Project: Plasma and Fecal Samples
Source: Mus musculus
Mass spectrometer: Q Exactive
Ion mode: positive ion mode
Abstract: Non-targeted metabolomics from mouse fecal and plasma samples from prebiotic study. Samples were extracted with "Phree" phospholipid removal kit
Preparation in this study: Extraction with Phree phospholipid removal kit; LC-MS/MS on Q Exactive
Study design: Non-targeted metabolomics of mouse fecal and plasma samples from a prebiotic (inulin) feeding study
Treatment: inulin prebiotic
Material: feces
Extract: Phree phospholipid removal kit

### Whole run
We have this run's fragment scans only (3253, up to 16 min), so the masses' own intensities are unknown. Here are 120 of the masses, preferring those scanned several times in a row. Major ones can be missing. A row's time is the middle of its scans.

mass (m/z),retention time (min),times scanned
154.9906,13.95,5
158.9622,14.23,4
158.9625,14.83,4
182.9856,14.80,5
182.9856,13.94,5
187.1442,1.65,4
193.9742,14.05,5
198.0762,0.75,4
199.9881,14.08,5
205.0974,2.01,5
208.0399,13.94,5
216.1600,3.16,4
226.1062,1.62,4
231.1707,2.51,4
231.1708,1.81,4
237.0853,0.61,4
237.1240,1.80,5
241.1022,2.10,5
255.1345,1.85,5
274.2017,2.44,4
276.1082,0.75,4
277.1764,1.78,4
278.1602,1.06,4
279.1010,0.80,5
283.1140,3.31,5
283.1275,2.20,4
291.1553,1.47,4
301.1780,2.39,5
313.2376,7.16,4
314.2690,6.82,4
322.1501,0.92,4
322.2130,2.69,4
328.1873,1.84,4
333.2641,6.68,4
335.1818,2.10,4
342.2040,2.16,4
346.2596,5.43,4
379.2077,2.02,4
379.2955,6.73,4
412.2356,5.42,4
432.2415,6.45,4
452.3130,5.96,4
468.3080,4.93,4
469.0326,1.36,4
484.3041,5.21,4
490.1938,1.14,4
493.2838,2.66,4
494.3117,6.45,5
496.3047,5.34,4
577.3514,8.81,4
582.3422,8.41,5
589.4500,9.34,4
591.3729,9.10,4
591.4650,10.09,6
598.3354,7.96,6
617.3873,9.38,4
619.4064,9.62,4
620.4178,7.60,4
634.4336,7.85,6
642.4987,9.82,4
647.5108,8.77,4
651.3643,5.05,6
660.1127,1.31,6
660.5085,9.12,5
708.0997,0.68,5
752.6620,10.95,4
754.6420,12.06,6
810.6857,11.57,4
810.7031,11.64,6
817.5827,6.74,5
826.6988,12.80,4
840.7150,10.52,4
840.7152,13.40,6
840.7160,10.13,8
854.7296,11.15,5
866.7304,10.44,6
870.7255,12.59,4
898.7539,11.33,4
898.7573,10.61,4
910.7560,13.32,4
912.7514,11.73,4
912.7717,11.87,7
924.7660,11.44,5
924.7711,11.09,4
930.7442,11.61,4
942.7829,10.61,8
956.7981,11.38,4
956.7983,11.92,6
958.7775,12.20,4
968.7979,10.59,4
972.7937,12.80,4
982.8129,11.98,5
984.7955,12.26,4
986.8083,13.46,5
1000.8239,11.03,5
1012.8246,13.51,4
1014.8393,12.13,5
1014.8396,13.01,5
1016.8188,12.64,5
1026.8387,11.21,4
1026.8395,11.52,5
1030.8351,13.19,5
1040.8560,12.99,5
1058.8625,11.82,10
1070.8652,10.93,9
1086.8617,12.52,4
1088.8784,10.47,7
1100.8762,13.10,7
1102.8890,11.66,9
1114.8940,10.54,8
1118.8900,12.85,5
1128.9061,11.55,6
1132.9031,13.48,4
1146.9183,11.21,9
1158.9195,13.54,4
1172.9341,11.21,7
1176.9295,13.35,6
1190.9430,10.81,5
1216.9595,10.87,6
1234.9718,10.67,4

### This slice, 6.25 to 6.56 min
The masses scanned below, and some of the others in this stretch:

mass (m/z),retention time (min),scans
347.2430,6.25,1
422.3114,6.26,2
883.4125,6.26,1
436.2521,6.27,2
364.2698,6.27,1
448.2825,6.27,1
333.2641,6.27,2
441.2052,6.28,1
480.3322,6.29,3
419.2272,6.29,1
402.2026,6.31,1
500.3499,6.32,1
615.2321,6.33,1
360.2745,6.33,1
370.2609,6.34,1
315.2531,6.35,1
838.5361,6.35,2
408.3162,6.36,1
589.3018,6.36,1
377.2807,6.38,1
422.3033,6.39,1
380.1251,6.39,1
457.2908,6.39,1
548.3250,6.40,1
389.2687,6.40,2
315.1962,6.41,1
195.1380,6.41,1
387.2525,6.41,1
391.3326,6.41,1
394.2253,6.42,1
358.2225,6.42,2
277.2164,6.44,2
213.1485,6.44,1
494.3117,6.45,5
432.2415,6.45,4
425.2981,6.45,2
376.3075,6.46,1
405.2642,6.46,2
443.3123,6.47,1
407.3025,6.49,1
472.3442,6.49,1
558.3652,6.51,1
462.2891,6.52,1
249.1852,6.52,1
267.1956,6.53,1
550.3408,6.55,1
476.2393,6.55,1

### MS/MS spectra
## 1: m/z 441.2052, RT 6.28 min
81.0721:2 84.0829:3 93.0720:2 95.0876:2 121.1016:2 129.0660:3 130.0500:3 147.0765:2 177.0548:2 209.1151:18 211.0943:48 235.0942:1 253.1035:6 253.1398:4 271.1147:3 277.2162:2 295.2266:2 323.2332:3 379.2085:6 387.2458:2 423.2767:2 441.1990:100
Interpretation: Fragments with one fitting formula: 130.0500 C5H8NO3+, 129.0660 C5H9N2O2+. Formula: undetermined. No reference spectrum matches.

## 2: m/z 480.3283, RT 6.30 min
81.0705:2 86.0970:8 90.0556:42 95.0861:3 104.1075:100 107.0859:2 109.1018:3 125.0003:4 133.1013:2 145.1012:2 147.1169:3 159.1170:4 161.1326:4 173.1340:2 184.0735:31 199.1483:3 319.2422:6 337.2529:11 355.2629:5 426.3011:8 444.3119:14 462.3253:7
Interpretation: Fragments with one fitting formula: 104.1075 C5H14NO+, 90.0556 C3H8NO2+, 86.0970 C5H12N+. Often a marker: 104.1075 (choline); isomers are possible. Formula: undetermined. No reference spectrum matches.

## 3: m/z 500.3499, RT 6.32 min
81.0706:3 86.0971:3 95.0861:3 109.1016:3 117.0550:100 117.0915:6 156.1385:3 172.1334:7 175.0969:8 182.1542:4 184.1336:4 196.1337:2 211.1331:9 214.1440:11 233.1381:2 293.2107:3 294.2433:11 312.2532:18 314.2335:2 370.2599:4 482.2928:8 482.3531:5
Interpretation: Fragments with one fitting formula: 117.0915 C6H13O2+, 117.0550 C5H9O3+. Tentative formulas, best first: C27H51NO5P+ 0.17. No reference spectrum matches.

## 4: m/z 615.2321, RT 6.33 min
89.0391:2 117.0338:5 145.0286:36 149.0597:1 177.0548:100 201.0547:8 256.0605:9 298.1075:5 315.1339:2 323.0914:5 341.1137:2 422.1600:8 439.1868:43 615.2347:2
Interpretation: Likely formula C34H34N2O9 ([M+H]+, ion C34H35N2O9+).
Annotated peaks: 615.2347 = C34H35N2O9+ (precursor); 439.1868 = C24H27N2O6+; 422.1600 = C24H24NO6+; 323.0914 = C19H15O5+; 298.1075 = C17H16NO4+; 256.0605 = C14H10NO4+; 201.0547 = C12H9O3+; 177.0548 = C10H9O3+; 145.0286 = C9H5O2+; 117.0338 = C8H5O+

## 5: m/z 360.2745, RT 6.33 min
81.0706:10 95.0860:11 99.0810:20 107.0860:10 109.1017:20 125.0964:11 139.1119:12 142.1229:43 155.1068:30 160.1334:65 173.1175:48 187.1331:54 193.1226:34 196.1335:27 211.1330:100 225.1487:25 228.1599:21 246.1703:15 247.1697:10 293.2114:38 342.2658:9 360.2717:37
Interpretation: Likely formula C19H37NO5 ([M+H]+, ion C19H38NO5+).
Annotated peaks: 360.2717 = C19H38NO5+ (precursor); 342.2658 = C19H36NO4+ loss of H2O; 293.2114 = C18H29O3+; 247.1697 = C16H23O2+; 246.1703 = C12H24NO4+; 228.1599 = C12H22NO3+; 196.1335 = C11H18NO2+; 193.1226 = C12H17O2+; 187.1331 = C10H19O3+; 173.1175 = C9H17O3+; 160.1334 = C8H18NO2+; 155.1068 = C9H15O2+; 142.1229 = C8H16NO+; 139.1119 = C9H15O+; 125.0964 = C8H13O+; 109.1017 = C8H13+; 107.0860 = C8H11+; 99.0810 = C6H11O+; 95.0860 = C7H11+; 81.0706 = C6H9+

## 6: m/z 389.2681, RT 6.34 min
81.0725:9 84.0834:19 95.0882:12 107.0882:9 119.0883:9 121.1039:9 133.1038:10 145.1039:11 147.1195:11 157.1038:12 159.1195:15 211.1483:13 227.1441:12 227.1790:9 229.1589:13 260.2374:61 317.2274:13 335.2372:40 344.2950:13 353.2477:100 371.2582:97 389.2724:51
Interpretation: Precursor loses H2O to 371.2582, 2 H2O to 353.2477, 3 H2O to 335.2372. Formula: undetermined. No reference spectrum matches.

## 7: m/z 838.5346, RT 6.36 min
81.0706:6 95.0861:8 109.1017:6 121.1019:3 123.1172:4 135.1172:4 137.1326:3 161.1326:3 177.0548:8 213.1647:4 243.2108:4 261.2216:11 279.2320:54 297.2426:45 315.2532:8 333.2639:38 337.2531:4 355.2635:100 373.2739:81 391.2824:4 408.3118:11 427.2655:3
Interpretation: Fragments with one fitting formula: 109.1017 C8H13+, 95.0861 C7H11+, 81.0706 C6H9+. Formula: undetermined. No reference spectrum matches.

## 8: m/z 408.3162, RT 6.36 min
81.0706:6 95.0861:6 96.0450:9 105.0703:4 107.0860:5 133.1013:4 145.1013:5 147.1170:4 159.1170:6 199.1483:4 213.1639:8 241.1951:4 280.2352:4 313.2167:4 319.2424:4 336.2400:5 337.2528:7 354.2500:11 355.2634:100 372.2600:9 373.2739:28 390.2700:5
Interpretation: Fragments with one fitting formula: 159.1170 C12H15+, 96.0450 C5H6NO+, 95.0861 C7H11+, 81.0706 C6H9+. Formula: undetermined. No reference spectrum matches.

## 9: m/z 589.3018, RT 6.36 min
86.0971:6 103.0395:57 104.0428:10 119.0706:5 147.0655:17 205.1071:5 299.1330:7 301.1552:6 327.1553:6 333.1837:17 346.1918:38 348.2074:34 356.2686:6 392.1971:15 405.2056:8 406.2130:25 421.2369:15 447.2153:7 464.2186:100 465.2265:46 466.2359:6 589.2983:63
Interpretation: Fragments with one fitting formula: 119.0706 C5H11O3+, 103.0395 C4H7O3+, 86.0971 C5H12N+. Formula: undetermined. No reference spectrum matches.

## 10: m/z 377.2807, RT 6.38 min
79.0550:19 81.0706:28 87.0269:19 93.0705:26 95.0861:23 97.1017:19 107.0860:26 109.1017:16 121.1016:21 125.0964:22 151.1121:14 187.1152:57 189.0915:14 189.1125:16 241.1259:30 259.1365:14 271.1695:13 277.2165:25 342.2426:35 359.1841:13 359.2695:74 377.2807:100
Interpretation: Ion formula probably C22H37N2O3+. Likely class: Steroids and steroid derivatives.
Possible structures for C22H36N2O3 [M+H]+ (probability): CC(=NO)C1CCC2C3CCC4CC(=NO)CCC4(C)C3C(C)(O)CC12C (0.39); something else (0.61)
Annotated peaks: 377.2807 = C22H37N2O3+ (precursor); 359.2695 = C22H35N2O2+ loss of H2O; 342.2426 = C22H32NO2+ loss of H2O + NH3; 277.2165 = C18H29O2+; 189.0915 = C12H13O2+; 151.1121 = C10H15O+; 125.0964 = C8H13O+; 109.1017 = C8H13+; 107.0860 = C8H11+; 97.1017 = C7H13+; 95.0861 = C7H11+; 93.0705 = C7H9+; 81.0706 = C6H9+; 79.0550 = C6H7+

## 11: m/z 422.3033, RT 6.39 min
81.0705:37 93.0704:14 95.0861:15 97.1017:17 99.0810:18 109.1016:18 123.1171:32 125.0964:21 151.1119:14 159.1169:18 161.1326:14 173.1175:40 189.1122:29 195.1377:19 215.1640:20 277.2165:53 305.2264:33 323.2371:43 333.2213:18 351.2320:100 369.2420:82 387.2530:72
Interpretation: Fragments with one fitting formula: 161.1326 C12H17+, 159.1169 C12H15+, 125.0964 C8H13O+, 123.1171 C9H15+, 109.1016 C8H13+, 99.0810 C6H11O+, 97.1017 C7H13+, 95.0861 C7H11+, 93.0704 C7H9+, 81.0705 C6H9+. Tentative formulas, best first: C21H45NO5P+ 0.20. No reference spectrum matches.

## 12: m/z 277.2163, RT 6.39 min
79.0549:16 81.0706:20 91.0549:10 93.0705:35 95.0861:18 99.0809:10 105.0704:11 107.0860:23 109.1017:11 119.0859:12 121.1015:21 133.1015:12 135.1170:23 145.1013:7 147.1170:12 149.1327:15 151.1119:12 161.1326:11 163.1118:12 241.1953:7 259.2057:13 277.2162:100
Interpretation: Composition C18H29O2+; not identified further. Possibly formed in the source.
Annotated peaks: 277.2162 = C18H29O2+ (precursor); 259.2057 = C18H27O+ loss of H2O; 241.1953 = C18H25+ loss of 2 H2O; 163.1118 = C11H15O+; 161.1326 = C12H17+; 151.1119 = C10H15O+; 149.1327 = C11H17+; 147.1170 = C11H15+; 145.1013 = C11H13+; 135.1170 = C10H15+; 133.1015 = C10H13+; 119.0859 = C9H11+; 109.1017 = C8H13+; 107.0860 = C8H11+; 105.0704 = C8H9+; 99.0809 = C6H11O+; 95.0861 = C7H11+; 93.0705 = C7H9+; 91.0549 = C7H7+; 81.0706 = C6H9+; 79.0549 = C6H7+

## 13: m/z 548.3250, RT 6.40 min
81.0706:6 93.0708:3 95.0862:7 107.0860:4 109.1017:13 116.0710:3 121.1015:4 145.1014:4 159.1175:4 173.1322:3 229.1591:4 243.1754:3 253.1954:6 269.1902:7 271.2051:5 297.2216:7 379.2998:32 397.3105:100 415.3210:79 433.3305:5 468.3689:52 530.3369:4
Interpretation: Composition C27H50NO8S+; not identified further.

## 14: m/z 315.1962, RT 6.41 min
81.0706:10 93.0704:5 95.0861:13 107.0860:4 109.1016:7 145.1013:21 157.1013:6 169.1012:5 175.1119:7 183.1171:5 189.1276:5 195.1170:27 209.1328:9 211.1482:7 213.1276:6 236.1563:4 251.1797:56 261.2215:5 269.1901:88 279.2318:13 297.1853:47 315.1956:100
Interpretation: Composition C20H27O3+; not identified further. Likely class: Prenol lipids.
Annotated peaks: 315.1956 = C20H27O3+ (precursor); 297.1853 = C20H25O2+ loss of H2O; 269.1901 = C19H25O+ loss of CH2O2; 251.1797 = C19H23+ loss of CH2O2 + H2O; 213.1276 = C15H17O+; 211.1482 = C16H19+; 209.1328 = C16H17+; 195.1170 = C15H15+; 189.1276 = C13H17O+; 183.1171 = C14H15+; 175.1119 = C12H15O+; 169.1012 = C13H13+; 157.1013 = C12H13+; 145.1013 = C11H13+; 109.1016 = C8H13+; 107.0860 = C8H11+; 95.0861 = C7H11+; 93.0704 = C7H9+; 81.0706 = C6H9+

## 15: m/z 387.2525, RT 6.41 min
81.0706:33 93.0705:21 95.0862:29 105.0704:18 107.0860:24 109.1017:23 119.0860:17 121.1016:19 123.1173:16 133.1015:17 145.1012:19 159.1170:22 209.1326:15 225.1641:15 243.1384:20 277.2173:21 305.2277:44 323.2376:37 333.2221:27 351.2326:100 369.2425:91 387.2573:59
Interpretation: Formula C24H34O4, ion [M+H]+. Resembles Bufalin (CC12CCC(O)CC1CCC1C2CCC2(C)C(c3ccc(=O)oc3)CCC12O) but not peak for peak; possibly an isomer. Belongs to Lipids and lipid-like molecules / Steroids and steroid derivatives.
Annotated peaks: 387.2573 = C24H35O4+ (precursor); 369.2425 = C24H33O3+ loss of H2O; 351.2326 = C24H31O2+ loss of 2 H2O; 333.2221 = C24H29O+ loss of 3 H2O; 323.2376 = C23H31O+ loss of CH2O2 + H2O; 305.2277 = C23H29+; 243.1384 = C16H19O2+; 159.1170 = C12H15+; 145.1012 = C11H13+; 133.1015 = C10H13+; 119.0860 = C9H11+; 109.1017 = C8H13+; 107.0860 = C8H11+; 105.0704 = C8H9+; 95.0862 = C7H11+; 93.0705 = C7H9+; 81.0706 = C6H9+

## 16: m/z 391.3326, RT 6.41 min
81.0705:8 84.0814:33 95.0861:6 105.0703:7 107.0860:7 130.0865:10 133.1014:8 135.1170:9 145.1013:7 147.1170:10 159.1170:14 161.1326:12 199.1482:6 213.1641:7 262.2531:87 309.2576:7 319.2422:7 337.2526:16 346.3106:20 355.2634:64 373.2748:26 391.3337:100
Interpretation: Precursor loses CH3NO to 346.3106. Fragments with one fitting formula: 161.1326 C12H17+, 159.1170 C12H15+, 147.1170 C11H15+, 145.1013 C11H13+, 135.1170 C10H15+, 133.1014 C10H13+, 130.0865 C6H12NO2+, 107.0860 C8H11+, 105.0703 C8H9+, 95.0861 C7H11+, 84.0814 C5H10N+, 81.0705 C6H9+. Often a marker: 84.0814 (lysine or pipecolate immonium); isomers are possible. Formula: undetermined. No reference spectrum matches.

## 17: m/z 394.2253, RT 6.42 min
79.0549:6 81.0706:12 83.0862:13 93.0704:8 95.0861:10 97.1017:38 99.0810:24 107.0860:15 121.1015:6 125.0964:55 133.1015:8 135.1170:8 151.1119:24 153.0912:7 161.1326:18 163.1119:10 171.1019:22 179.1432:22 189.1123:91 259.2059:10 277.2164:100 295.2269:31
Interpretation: Fragments with one fitting formula: 161.1326 C12H17+, 135.1170 C10H15+, 133.1015 C10H13+, 125.0964 C8H13O+, 107.0860 C8H11+, 99.0810 C6H11O+, 97.1017 C7H13+, 95.0861 C7H11+, 93.0704 C7H9+, 83.0862 C6H11+, 81.0706 C6H9+, 79.0549 C6H7+. Formula: undetermined. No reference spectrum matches.

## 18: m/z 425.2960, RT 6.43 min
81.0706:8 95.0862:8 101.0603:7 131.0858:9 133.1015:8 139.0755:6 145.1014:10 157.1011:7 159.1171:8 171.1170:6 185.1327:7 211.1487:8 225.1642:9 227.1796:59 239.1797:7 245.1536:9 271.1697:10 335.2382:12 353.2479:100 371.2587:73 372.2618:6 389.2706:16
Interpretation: Fragments with one fitting formula: 171.1170 C13H15+, 159.1171 C12H15+, 157.1011 C12H13+, 145.1014 C11H13+, 133.1015 C10H13+, 131.0858 C10H11+, 101.0603 C5H9O2+, 95.0862 C7H11+, 81.0706 C6H9+. Formula: undetermined. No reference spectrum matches.

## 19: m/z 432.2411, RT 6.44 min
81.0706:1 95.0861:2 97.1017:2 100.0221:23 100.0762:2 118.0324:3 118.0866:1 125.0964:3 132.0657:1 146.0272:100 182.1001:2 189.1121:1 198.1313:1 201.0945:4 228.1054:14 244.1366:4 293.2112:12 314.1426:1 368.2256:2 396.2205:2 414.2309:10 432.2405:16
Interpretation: Likely formula C21H37NO6S ([M+H]+, ion C21H38NO6S+). A better scan would help confirm this.
Possible structures for C21H37NO6S [M+H]+ (probability): CCCCCC(O)C(C=CC(=O)CCCCCCCC(=O)O)SCC(N)C(=O)O (in silico) (0.10); CCCCCC1OC1C(CC(=O)CCCCCCCC(=O)O)SCC(N)C(=O)O (in silico) (0.06); something else (0.84)
Annotated peaks: 432.2405 = C21H38NO6S+ (precursor); 414.2309 = C21H36NO5S+ loss of H2O; 293.2112 = C18H29O3+; 228.1054 = C11H18NO2S+; 201.0945 = C10H17O2S+; 146.0272 = C5H8NO2S+; 100.0221 = C4H6NS+

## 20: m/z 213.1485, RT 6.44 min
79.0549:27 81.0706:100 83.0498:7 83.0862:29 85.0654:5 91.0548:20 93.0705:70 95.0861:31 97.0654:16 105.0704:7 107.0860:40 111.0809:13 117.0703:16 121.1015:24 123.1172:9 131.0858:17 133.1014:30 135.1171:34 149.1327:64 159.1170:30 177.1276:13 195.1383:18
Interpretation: Composition C12H21O3+; not identified further.
Annotated peaks: 195.1383 = C12H19O2+ loss of H2O; 177.1276 = C12H17O+ loss of 2 H2O; 159.1170 = C12H15+ loss of 3 H2O; 149.1327 = C11H17+ loss of CH2O2 + H2O; 135.1171 = C10H15+ loss of C2H6O3; 133.1014 = C10H13+; 131.0858 = C10H11+; 123.1172 = C9H15+ loss of C3H6O3; 117.0703 = C9H9+; 111.0809 = C7H11O+; 107.0860 = C8H11+; 105.0704 = C8H9+; 97.0654 = C6H9O+; 95.0861 = C7H11+; 93.0705 = C7H9+; 91.0548 = C7H7+; 85.0654 = C5H9O+; 83.0862 = C6H11+; 83.0498 = C5H7O+; 81.0706 = C6H9+; 79.0549 = C6H7+

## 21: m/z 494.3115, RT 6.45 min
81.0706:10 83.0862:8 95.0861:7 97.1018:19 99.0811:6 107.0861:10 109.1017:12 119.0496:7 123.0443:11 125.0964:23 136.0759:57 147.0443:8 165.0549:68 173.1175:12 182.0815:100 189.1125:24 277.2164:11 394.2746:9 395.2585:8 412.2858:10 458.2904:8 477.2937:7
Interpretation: Likely formula C27H43NO7 ([M+H]+, ion C27H44NO7+). Likely class: Carboxylic acids and derivatives.
Annotated peaks: 458.2904 = C27H40NO5+ loss of 2 H2O; 412.2858 = C26H38NO3+; 395.2585 = C26H35O3+; 394.2746 = C26H36NO2+; 277.2164 = C18H29O2+; 189.1125 = C9H17O4+; 182.0815 = C9H12NO3+; 173.1175 = C9H17O3+; 165.0549 = C9H9O3+; 147.0443 = C9H7O2+; 136.0759 = C8H10NO+; 125.0964 = C8H13O+; 123.0443 = C7H7O2+; 119.0496 = C8H7O+; 109.1017 = C8H13+; 107.0861 = C8H11+; 99.0811 = C6H11O+; 97.1018 = C7H13+; 95.0861 = C7H11+; 83.0862 = C6H11+; 81.0706 = C6H9+

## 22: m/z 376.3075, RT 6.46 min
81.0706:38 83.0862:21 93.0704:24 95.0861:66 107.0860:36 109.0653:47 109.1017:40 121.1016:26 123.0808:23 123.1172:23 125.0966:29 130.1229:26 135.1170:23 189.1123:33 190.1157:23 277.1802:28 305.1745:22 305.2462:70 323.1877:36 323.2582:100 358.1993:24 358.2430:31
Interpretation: Fragments with one fitting formula: 135.1170 C10H15+, 130.1229 C7H16NO+, 125.0966 C8H13O+, 123.1172 C9H15+, 123.0808 C8H11O+, 109.1017 C8H13+, 109.0653 C7H9O+, 107.0860 C8H11+, 95.0861 C7H11+, 93.0704 C7H9+, 83.0862 C6H11+, 81.0706 C6H9+. Formula: undetermined. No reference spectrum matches.

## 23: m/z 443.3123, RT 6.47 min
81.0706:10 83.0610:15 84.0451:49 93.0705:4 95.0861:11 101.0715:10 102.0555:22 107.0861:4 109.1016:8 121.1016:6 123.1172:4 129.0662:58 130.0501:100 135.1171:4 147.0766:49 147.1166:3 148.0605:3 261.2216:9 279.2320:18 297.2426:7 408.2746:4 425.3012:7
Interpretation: Likely formula C23H42N2O6 ([M+H]+, ion C23H43N2O6+). Likely class: Carboxylic acids and derivatives.
Annotated peaks: 425.3012 = C23H41N2O5+ loss of H2O; 408.2746 = C23H38NO5+ loss of H2O + NH3; 297.2426 = C18H33O3+; 279.2320 = C18H31O2+; 261.2216 = C18H29O+; 147.0766 = C5H11N2O3+; 135.1171 = C10H15+; 130.0501 = C5H8NO3+; 129.0662 = C5H9N2O2+; 109.1016 = C8H13+; 102.0555 = C4H8NO2+; 101.0715 = C4H9N2O+; 95.0861 = C7H11+; 84.0451 = C4H6NO+; 83.0610 = C4H7N2+; 81.0706 = C6H9+

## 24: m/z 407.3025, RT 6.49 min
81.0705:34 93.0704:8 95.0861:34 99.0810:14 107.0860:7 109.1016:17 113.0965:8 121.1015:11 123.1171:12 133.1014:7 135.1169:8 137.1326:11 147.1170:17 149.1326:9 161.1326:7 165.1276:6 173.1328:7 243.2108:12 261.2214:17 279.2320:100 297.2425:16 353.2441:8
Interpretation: Likely formula C21H42O7 ([M+H]+, ion C21H43O7+).
Annotated peaks: 297.2425 = C18H33O3+; 279.2320 = C18H31O2+; 261.2214 = C18H29O+; 243.2108 = C18H27+; 173.1328 = C13H17+; 165.1276 = C11H17O+; 161.1326 = C12H17+; 149.1326 = C11H17+; 147.1170 = C11H15+; 137.1326 = C10H17+; 135.1169 = C10H15+; 133.1014 = C10H13+; 123.1171 = C9H15+; 113.0965 = C7H13O+; 109.1016 = C8H13+; 107.0860 = C8H11+; 99.0810 = C6H11O+; 95.0861 = C7H11+; 93.0704 = C7H9+; 81.0705 = C6H9+

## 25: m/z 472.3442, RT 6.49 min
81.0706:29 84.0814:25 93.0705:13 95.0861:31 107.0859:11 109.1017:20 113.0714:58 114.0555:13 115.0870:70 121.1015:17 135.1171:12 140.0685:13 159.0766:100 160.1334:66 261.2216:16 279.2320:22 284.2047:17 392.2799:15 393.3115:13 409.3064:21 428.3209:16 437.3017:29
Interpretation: Fragments with one fitting formula: 159.0766 C6H11N2O3+, 135.1171 C10H15+, 115.0870 C5H11N2O+, 114.0555 C5H8NO2+, 113.0714 C5H9N2O+, 109.1017 C8H13+, 107.0859 C8H11+, 95.0861 C7H11+, 93.0705 C7H9+, 84.0814 C5H10N+, 81.0706 C6H9+. Often a marker: 84.0814 (lysine or pipecolate immonium); isomers are possible. Formula: undetermined. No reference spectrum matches.

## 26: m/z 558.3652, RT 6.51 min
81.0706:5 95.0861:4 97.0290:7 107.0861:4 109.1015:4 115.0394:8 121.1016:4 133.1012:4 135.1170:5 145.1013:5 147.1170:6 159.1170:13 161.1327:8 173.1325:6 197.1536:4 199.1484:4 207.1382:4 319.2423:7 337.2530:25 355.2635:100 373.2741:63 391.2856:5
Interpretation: Fragments with one fitting formula: 173.1325 C13H17+, 161.1327 C12H17+, 159.1170 C12H15+, 147.1170 C11H15+, 135.1170 C10H15+, 115.0394 C5H7O3+, 97.0290 C5H5O2+. Formula: undetermined. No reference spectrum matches.

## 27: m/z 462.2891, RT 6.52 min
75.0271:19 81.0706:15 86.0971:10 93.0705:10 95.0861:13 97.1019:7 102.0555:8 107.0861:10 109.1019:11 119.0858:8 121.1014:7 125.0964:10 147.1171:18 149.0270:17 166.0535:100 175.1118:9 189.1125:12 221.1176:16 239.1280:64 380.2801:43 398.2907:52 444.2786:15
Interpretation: Likely formula C23H43NO6S ([M+H]+, ion C23H44NO6S+). Likely class: Carboxylic acids and derivatives.
Possible structures for C23H43NO6S [M+H]+ (probability): CS(=O)CCC(NC(=O)CCCCCCCCCCCCCCCCC(=O)O)C(=O)O (in silico) (0.14); something else (0.86)
Annotated peaks: 444.2786 = C23H42NO5S+ loss of H2O; 398.2907 = C22H40NO5+ loss of CH4OS; 380.2801 = C22H38NO4+; 239.1280 = C13H19O4+; 221.1176 = C13H17O3+; 189.1125 = C9H17O4+; 175.1118 = C12H15O+; 166.0535 = C5H12NO3S+; 149.0270 = C5H9O3S+; 147.1171 = C11H15+; 125.0964 = C8H13O+; 119.0858 = C9H11+; 109.1019 = C8H13+; 107.0861 = C8H11+; 102.0555 = C4H8NO2+; 97.1019 = C7H13+; 95.0861 = C7H11+; 93.0705 = C7H9+; 86.0971 = C5H12N+; 81.0706 = C6H9+; 75.0271 = C3H7S+

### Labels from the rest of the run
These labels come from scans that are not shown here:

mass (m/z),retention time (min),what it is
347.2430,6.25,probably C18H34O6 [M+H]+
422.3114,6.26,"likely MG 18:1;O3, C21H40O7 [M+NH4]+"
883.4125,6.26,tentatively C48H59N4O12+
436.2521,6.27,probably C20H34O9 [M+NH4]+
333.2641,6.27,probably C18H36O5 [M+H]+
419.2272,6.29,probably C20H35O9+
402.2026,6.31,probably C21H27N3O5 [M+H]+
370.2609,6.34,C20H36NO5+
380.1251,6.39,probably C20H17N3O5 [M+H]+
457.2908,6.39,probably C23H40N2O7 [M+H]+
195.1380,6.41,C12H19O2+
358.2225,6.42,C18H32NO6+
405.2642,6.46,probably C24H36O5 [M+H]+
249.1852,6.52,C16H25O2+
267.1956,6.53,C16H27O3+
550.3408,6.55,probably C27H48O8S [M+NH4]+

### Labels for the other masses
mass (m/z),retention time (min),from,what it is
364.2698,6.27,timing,probably [M+NH4]+ of the molecule that gives 347.2430 (C18H34O6)
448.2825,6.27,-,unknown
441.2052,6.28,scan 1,unknown
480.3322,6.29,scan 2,unknown
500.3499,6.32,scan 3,unknown
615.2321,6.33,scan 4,probably C34H34N2O9 [M+H]+
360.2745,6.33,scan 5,probably C19H37NO5 [M+H]+
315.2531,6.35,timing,probably [M+H-H2O]+ of the molecule that gives 333.2641 (C18H36O5)
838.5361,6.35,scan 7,unknown
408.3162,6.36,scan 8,unknown
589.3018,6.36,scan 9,unknown
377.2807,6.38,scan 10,tentatively C22H37N2O3+
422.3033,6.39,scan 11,unknown
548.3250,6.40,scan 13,probably C27H50NO8S+
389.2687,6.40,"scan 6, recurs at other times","unknown (perhaps background, or a peak's tail)"
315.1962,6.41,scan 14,C20H27O3+
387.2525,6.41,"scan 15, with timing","tentatively Bufalin or an isomer, C24H34O4 [M+H]+, though it may just be [M+H-H2O]+ of the molecule that gives 405.2642 (C24H36O5)"
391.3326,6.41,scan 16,unknown
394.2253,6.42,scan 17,unknown
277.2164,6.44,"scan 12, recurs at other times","C18H29O2+ (perhaps background, or a peak's tail)"
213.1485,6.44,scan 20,C12H21O3+
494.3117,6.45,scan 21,probably C27H43NO7 [M+H]+
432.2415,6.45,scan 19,probably C21H37NO6S [M+H]+
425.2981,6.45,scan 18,unknown
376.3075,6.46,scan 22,unknown
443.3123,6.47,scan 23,probably C23H42N2O6 [M+H]+
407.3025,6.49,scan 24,probably C21H42O7 [M+H]+
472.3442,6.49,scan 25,unknown
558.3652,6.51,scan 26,unknown
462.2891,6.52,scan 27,probably C23H43NO6S [M+H]+
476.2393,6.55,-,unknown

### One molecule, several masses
- At 6.25 min, 2 masses probably come from one molecule, C18H34O6: 347.2430 [M+H]+ and 364.2698 [M+NH4]+.
- At 6.27 min, 2 masses probably come from one molecule, C18H36O5: 333.2641 [M+H]+ and 315.2531 [M+H-H2O]+.